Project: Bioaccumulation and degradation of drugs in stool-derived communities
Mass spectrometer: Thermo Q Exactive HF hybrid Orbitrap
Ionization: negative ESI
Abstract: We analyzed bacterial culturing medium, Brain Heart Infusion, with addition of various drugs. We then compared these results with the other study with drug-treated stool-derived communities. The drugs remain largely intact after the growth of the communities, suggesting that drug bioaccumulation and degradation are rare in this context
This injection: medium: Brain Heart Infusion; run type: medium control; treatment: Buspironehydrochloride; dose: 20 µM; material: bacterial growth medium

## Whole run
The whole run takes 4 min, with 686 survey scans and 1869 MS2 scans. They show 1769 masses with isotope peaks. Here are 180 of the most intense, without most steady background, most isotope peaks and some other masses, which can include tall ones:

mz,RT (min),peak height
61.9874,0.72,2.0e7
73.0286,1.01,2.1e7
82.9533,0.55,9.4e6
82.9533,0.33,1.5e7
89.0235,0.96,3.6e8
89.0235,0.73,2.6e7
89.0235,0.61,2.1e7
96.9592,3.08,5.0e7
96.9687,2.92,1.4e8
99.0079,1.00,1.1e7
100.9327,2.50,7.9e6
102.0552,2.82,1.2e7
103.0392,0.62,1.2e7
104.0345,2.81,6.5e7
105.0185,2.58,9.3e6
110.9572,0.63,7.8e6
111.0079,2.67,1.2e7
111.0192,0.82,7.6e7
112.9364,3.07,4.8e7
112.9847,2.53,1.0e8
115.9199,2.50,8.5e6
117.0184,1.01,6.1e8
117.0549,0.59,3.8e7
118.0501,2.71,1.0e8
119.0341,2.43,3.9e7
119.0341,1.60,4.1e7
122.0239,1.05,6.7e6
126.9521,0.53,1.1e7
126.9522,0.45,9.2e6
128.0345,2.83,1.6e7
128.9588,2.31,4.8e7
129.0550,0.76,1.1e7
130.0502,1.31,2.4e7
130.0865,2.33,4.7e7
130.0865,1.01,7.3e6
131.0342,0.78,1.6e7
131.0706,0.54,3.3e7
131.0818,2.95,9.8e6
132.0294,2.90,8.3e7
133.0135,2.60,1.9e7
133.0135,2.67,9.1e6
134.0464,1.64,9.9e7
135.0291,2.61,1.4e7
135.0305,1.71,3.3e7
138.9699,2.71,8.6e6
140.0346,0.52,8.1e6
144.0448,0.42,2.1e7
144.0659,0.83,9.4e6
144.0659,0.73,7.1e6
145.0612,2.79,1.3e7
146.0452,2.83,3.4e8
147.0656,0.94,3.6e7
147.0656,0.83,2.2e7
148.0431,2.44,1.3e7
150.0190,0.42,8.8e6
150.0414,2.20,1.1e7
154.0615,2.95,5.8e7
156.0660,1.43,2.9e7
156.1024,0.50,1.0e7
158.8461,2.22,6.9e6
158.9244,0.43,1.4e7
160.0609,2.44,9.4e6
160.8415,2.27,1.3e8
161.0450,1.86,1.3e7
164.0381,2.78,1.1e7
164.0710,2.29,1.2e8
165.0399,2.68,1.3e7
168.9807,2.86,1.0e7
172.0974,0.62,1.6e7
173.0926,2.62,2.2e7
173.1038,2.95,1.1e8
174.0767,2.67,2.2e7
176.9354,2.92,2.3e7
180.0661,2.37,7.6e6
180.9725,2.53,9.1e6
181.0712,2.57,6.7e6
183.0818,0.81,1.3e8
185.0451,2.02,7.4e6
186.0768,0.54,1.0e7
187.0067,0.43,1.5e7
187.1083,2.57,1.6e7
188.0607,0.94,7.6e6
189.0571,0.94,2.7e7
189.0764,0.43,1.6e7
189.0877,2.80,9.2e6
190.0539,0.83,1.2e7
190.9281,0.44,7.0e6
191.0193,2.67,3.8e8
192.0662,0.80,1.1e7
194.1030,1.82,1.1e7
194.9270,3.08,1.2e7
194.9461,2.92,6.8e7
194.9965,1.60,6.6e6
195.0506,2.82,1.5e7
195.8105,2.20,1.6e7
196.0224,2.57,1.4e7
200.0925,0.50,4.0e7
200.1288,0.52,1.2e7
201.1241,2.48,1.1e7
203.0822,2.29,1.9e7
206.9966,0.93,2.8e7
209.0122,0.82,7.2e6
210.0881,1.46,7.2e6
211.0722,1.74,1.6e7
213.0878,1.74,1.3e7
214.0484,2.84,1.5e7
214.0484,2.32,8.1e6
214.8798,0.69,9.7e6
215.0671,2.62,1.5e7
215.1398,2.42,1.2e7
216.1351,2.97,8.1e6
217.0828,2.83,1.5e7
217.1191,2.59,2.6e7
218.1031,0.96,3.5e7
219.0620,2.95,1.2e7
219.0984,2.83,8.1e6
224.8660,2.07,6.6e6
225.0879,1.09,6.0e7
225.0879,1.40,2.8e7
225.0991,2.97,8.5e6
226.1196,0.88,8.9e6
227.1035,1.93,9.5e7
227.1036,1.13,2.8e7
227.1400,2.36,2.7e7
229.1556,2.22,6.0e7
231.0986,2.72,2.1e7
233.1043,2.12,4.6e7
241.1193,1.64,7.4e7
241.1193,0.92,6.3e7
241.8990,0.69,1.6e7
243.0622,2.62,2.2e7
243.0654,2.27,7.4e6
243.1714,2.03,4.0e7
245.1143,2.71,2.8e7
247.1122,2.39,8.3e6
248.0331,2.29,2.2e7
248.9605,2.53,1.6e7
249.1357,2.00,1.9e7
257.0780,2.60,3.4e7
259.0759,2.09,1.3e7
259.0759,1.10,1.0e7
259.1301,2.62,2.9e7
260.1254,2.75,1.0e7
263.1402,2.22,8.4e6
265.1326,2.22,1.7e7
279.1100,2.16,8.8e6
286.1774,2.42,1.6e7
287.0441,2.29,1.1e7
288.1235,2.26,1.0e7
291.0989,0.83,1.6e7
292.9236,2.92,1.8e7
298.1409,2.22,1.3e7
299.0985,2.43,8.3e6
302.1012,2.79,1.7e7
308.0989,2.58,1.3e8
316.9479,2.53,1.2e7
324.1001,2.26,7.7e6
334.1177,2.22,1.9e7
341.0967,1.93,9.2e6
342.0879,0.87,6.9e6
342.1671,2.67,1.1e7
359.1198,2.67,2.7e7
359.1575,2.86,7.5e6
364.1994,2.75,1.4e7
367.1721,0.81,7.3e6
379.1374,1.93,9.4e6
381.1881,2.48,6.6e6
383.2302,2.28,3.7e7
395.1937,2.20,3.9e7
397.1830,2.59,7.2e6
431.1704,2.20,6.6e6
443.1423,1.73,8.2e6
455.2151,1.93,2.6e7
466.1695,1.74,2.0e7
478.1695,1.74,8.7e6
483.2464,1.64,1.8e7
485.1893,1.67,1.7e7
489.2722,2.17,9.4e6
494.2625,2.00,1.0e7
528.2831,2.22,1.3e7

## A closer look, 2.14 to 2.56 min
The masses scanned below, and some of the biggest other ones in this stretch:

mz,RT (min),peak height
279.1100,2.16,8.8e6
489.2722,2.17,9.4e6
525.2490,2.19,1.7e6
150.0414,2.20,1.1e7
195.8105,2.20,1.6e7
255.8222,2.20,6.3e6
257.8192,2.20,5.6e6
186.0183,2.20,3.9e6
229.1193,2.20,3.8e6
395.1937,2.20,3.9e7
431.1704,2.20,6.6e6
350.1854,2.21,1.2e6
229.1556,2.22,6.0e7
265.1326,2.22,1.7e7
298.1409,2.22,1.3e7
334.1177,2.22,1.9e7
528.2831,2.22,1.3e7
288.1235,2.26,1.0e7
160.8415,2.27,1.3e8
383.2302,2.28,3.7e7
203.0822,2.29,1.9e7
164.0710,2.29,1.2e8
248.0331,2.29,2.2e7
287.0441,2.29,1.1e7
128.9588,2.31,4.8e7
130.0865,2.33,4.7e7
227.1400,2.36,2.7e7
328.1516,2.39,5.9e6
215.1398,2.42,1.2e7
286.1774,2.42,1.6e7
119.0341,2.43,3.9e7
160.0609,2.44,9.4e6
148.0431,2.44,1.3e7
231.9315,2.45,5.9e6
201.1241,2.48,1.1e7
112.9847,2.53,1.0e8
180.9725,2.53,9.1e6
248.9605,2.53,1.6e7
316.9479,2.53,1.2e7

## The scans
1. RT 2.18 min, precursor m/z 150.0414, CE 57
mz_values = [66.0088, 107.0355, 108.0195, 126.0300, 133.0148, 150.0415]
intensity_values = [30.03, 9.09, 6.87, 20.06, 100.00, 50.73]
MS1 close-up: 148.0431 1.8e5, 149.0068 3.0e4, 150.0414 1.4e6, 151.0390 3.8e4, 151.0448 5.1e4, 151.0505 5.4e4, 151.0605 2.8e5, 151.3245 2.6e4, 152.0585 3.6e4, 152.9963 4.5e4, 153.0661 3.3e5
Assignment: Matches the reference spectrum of guanine. Formula C5H5N5O, ion [M-H]-, structure Nc1nc2nc[nH]c2c(=O)[nH]1.
Fragment ions:
m/z 150.0415 C5H4N5O- precursor
m/z 108.0195 C4H2N3O-
m/z 107.0355 C4H3N4-

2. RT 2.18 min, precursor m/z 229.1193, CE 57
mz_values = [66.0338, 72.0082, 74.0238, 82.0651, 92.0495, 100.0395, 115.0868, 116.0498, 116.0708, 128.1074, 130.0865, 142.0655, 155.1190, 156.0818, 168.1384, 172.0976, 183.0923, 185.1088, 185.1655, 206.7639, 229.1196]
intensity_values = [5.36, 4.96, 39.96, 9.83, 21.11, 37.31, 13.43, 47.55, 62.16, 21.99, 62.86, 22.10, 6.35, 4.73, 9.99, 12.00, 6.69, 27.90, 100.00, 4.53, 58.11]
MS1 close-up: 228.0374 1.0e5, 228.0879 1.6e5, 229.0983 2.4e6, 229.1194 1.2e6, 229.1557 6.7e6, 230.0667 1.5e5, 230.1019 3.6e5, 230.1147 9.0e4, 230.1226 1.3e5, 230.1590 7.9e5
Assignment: Likely formula C10H18N2O4 ([M-H]-, ion C10H17N2O4-). The spectrum may be mixed.
Fragment ions:
m/z 229.1196 C10H17N2O4- precursor
m/z 172.0976 C8H14NO3-
m/z 155.1190 C8H15N2O-
m/z 130.0865 C6H12NO2-
m/z 128.1074 C7H14NO-
m/z 116.0708 C5H10NO2-
m/z 116.0498 C8H6N-
m/z 115.0868 C5H11N2O-
m/z 100.0395 C4H6NO2-
m/z 92.0495 C6H6N-
m/z 82.0651 C5H8N-
m/z 74.0238 C2H4NO2-
m/z 72.0082 C2H2NO2-
m/z 66.0338 C4H4N-

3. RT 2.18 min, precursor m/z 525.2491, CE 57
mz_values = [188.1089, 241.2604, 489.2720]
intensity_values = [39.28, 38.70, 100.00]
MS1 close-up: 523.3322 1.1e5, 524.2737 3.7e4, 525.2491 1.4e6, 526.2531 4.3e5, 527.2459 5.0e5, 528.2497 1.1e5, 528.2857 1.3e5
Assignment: Likely formula C25H38N4O6 ([M+Cl]-, ion C25H38ClN4O6-). Another ion of the same compound would help confirm this.
Fragment ions:
m/z 489.2720 C25H37N4O6-

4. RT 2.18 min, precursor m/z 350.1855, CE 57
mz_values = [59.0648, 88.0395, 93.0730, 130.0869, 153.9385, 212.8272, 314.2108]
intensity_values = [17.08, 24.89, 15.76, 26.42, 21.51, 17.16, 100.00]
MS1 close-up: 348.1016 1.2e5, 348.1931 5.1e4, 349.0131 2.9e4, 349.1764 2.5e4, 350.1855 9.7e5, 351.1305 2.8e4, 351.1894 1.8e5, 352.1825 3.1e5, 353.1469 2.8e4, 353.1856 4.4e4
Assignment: Likely formula C15H29N3O4 ([M+Cl]-, ion C15H29ClN3O4-).

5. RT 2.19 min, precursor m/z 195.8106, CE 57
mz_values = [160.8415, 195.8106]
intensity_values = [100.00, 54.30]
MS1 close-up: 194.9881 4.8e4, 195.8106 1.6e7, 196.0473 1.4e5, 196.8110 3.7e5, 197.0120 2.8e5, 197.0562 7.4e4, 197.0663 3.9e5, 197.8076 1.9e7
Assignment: Likely inorganic or metal-containing ion. This scan alone may not settle the call.

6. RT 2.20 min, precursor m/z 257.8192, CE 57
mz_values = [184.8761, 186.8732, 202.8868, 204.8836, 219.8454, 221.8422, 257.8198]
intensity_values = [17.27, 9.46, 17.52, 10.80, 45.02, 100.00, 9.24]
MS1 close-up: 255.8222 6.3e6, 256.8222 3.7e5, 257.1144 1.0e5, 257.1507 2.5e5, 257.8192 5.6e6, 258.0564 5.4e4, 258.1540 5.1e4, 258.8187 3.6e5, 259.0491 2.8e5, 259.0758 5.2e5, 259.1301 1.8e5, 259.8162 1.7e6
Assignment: Likely inorganic or metal-containing ion.

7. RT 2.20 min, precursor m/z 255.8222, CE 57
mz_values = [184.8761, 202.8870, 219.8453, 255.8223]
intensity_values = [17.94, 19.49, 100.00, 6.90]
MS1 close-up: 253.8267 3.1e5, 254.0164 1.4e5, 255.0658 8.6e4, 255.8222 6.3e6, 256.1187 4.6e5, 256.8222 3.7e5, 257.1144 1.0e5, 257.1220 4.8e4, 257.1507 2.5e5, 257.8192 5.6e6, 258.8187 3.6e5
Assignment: Likely inorganic or metal-containing ion.

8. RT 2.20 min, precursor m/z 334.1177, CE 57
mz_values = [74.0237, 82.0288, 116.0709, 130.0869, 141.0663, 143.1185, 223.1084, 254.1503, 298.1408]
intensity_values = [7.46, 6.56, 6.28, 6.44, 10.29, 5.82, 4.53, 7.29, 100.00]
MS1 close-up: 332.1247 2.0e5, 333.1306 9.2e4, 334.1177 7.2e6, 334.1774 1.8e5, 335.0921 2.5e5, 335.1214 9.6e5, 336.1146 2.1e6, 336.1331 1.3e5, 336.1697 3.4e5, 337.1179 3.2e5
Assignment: Likely formula C13H21N3O5 ([M+Cl]-, ion C13H21ClN3O5-).
Fragment ions:
m/z 298.1408 C13H20N3O5-
m/z 254.1503 C12H20N3O3-
m/z 143.1185 C7H15N2O-
m/z 141.0663 C6H9N2O2-
m/z 130.0869 C6H12NO2-
m/z 116.0709 C5H10NO2-
m/z 82.0288 C4H4NO-
m/z 74.0237 C2H4NO2-
Candidates for C13H21N3O5 [M+Cl]-, with the chance of each:
CC(C)CC(NC(=O)C1CCC(=O)N1)C(=O)NCC(=O)O (in silico), p=0.14
CCC(C)C(NC(=O)C1CCC(=O)N1)C(=O)NCC(=O)O (in silico), p=0.05
something else, p=0.81

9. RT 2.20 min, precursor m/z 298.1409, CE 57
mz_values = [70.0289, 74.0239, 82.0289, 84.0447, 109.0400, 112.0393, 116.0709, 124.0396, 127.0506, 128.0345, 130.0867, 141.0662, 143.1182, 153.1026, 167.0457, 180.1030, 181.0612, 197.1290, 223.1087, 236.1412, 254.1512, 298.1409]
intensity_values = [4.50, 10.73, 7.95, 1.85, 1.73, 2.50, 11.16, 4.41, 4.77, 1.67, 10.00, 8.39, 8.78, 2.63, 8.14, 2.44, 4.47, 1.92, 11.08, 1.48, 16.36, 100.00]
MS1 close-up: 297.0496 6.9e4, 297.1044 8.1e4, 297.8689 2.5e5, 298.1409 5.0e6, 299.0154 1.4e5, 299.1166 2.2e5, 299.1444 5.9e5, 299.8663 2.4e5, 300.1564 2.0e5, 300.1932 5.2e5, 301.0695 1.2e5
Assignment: Elutes with scan 8, and the two masses fit one molecule, C13H21N3O5, as [M+Cl]- there and [M-H]- here. So this ion is probably C13H20N3O5-.
Fragment ions:
m/z 298.1409 C13H20N3O5- precursor
m/z 254.1512 C12H20N3O3-
m/z 236.1412 C12H18N3O2-
m/z 223.1087 C11H15N2O3-
m/z 197.1290 C10H17N2O2-
m/z 181.0612 C8H9N2O3-
m/z 180.1030 C10H14NO2-
m/z 167.0457 C7H7N2O3-
m/z 153.1026 C8H13N2O-
m/z 143.1182 C7H15N2O-
m/z 141.0662 C6H9N2O2-
m/z 130.0867 C6H12NO2-
m/z 128.0345 C5H6NO3-
m/z 127.0506 C5H7N2O2-
m/z 124.0396 C6H6NO2-
m/z 116.0709 C5H10NO2-
m/z 112.0393 C5H6NO2-
m/z 109.0400 C5H5N2O-
m/z 84.0447 C4H6NO-
m/z 82.0289 C4H4NO-
m/z 74.0239 C2H4NO2-
m/z 70.0289 C3H4NO-

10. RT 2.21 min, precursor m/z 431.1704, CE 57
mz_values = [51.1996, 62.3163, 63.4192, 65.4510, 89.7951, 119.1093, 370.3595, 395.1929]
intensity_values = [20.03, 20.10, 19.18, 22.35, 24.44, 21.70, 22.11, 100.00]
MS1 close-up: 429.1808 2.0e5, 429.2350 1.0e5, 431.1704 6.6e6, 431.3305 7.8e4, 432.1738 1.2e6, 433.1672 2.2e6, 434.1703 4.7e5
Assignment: Composition C18H28ClN4O6-; not identified further. Another ion of the same compound would help confirm this. Much of the strong signal is not assigned to this ion.

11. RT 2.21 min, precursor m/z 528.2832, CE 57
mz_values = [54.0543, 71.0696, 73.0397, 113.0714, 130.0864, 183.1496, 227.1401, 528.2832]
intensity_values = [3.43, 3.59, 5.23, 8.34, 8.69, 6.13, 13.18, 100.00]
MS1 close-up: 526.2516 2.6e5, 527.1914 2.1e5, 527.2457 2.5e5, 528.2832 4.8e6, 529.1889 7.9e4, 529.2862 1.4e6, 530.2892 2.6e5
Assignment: Likely formula C27H39N5O6 ([M-H]-, ion C27H38N5O6-). This scan alone may not settle the call.
Fragment ions:
m/z 528.2832 C27H38N5O6- precursor
m/z 227.1401 C11H19N2O3-
m/z 183.1496 C10H19N2O-
m/z 130.0864 C6H12NO2-
m/z 113.0714 C5H9N2O-
m/z 73.0397 C2H5N2O-
Candidates for C27H39N5O6 [M-H]-, with the chance of each:
CC(C)CC(NC(=O)C1CCCN1C(=O)C(Cc1ccccc1)NC(=O)C1CCCN1C(=O)CN)C(=O)O, p=0.15
CCC(C)C(NC(=O)C1CCCN1C(=O)C(Cc1ccccc1)NC(=O)C1CCCN1C(=O)CN)C(=O)O, p=0.08
something else, p=0.77

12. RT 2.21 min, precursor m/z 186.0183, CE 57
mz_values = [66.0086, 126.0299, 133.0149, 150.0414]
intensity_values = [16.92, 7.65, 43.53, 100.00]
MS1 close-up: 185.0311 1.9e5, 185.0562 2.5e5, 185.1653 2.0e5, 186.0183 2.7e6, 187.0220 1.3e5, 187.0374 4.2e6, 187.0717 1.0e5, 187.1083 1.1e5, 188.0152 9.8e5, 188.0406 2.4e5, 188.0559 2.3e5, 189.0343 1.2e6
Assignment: Elutes with scan 1, and the two masses fit one molecule, C5H5N5O, as [M-H]- there and [M+Cl]- here. [M+Cl]- of C5H5N5O, probably guanine, Nc1nc(O)c2[nH]cnc2n1.
Fragment ions:
m/z 150.0414 C5H4N5O-
Candidates for C5H5N5O [M+Cl]-, with the chance of each:
guanine, Nc1nc(O)c2[nH]cnc2n1, p=0.86
something else, p=0.14

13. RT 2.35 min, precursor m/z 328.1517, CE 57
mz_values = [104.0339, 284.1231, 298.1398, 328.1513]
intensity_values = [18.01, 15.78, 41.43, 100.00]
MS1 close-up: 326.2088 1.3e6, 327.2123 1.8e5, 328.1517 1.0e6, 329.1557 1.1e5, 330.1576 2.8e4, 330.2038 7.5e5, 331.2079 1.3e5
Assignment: Likely formula C14H23N3O6 ([M-H]-, ion C14H22N3O6-). This scan alone may not settle the call.
Fragment ions:
m/z 328.1513 C14H22N3O6- precursor
m/z 298.1398 C13H20N3O5-
m/z 284.1231 C12H18N3O5-
m/z 104.0339 C3H6NO3-

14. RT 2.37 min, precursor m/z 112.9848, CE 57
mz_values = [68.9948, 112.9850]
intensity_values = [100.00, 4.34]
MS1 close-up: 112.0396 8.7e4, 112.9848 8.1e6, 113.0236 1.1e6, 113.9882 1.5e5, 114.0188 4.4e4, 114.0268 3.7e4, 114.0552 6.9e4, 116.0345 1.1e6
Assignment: Tentatively Trifluoroacetic acid, O=C(O)C(F)(F)F (C2HF3O2, [M-H]-).
Fragment ions:
m/z 112.9850 C2F3O2- precursor
m/z 68.9948 CF3-
Candidates for C2HF3O2 [M-H]-, with the chance of each:
Trifluoroacetic acid, O=C(O)C(F)(F)F, p=0.60
something else, p=0.40

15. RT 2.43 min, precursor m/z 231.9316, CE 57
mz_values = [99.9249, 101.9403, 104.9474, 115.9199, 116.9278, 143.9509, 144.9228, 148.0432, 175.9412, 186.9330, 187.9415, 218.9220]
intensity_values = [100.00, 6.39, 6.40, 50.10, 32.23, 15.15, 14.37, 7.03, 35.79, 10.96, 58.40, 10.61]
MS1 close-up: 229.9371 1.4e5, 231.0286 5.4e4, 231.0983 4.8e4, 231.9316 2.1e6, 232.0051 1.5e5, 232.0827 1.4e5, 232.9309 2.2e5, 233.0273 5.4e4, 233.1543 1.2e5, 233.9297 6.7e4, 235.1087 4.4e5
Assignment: Likely inorganic or metal-containing ion.

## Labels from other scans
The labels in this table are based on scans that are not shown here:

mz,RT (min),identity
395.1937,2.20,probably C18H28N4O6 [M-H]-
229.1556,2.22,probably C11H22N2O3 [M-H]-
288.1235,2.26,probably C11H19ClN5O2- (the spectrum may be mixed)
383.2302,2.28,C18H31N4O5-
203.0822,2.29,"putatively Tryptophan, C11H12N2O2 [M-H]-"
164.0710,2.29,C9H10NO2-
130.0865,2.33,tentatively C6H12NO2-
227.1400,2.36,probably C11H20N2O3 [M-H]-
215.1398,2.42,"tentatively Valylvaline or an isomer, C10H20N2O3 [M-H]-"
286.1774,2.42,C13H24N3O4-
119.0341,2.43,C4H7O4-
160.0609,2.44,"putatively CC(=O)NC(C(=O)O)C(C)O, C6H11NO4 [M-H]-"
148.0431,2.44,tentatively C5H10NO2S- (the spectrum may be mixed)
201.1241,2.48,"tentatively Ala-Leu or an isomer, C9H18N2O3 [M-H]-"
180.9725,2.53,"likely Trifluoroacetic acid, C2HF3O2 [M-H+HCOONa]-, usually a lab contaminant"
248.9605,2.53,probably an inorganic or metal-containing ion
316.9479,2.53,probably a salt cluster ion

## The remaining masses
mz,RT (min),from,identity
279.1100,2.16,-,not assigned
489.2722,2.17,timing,probably [M-H]- of the molecule that gives 525.2490 (C25H38N4O6)
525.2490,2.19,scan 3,probably C25H38N4O6 [M+Cl]-
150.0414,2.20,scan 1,"putatively guanine, C5H5N5O [M-H]-"
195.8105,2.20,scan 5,probably an inorganic or metal-containing ion
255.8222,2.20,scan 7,probably an inorganic or metal-containing ion
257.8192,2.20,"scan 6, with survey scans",probably an isotope peak of 255.8222
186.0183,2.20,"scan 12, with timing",probably [M+Cl]- of the molecule that gives 150.0414 (putatively guanine)
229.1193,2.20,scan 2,probably C10H18N2O4 [M-H]- (the spectrum may be mixed)
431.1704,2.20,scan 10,probably C18H28ClN4O6- (the spectrum may be mixed)
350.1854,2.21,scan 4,probably C15H29N3O4 [M+Cl]-
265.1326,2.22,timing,probably [M+Cl]- of the molecule that gives 229.1556 (C11H22N2O3)
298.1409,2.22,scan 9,probably C13H21N3O5 [M-H]-
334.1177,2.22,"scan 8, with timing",probably [M+Cl]- of the molecule that gives 298.1409 (C13H21N3O5)
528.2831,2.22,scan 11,probably C27H39N5O6 [M-H]-
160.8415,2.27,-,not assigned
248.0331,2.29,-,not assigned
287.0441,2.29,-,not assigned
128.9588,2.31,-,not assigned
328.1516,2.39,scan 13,probably C14H23N3O6 [M-H]-
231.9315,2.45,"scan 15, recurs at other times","probably an inorganic or metal-containing ion (perhaps background, or a peak's tail)"
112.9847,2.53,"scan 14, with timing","probably [M-H]- of the molecule that gives 180.9725 (likely Trifluoroacetic acid), usually a lab contaminant"

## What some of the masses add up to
- At 2.19 min, 2 masses probably come from one molecule, C25H38N4O6: 525.2490 [M+Cl]- and 489.2722 [M-H]-.
- At 2.20 min, 2 masses probably come from one molecule, putatively guanine (C5H5N5O): 150.0414 [M-H]- and 186.0183 [M+Cl]-.
- At 2.22 min, 2 masses probably come from one molecule, C13H21N3O5: 298.1409 [M-H]- and 334.1177 [M+Cl]-.
- At 2.22 min, 2 masses probably come from one molecule, C11H22N2O3: 229.1556 [M-H]- and 265.1326 [M+Cl]-.
- At 2.53 min, 2 masses probably come from one molecule, likely Trifluoroacetic acid (C2HF3O2), usually a lab contaminant: 180.9725 [M-H+HCOONa]- and 112.9847 [M-H]-.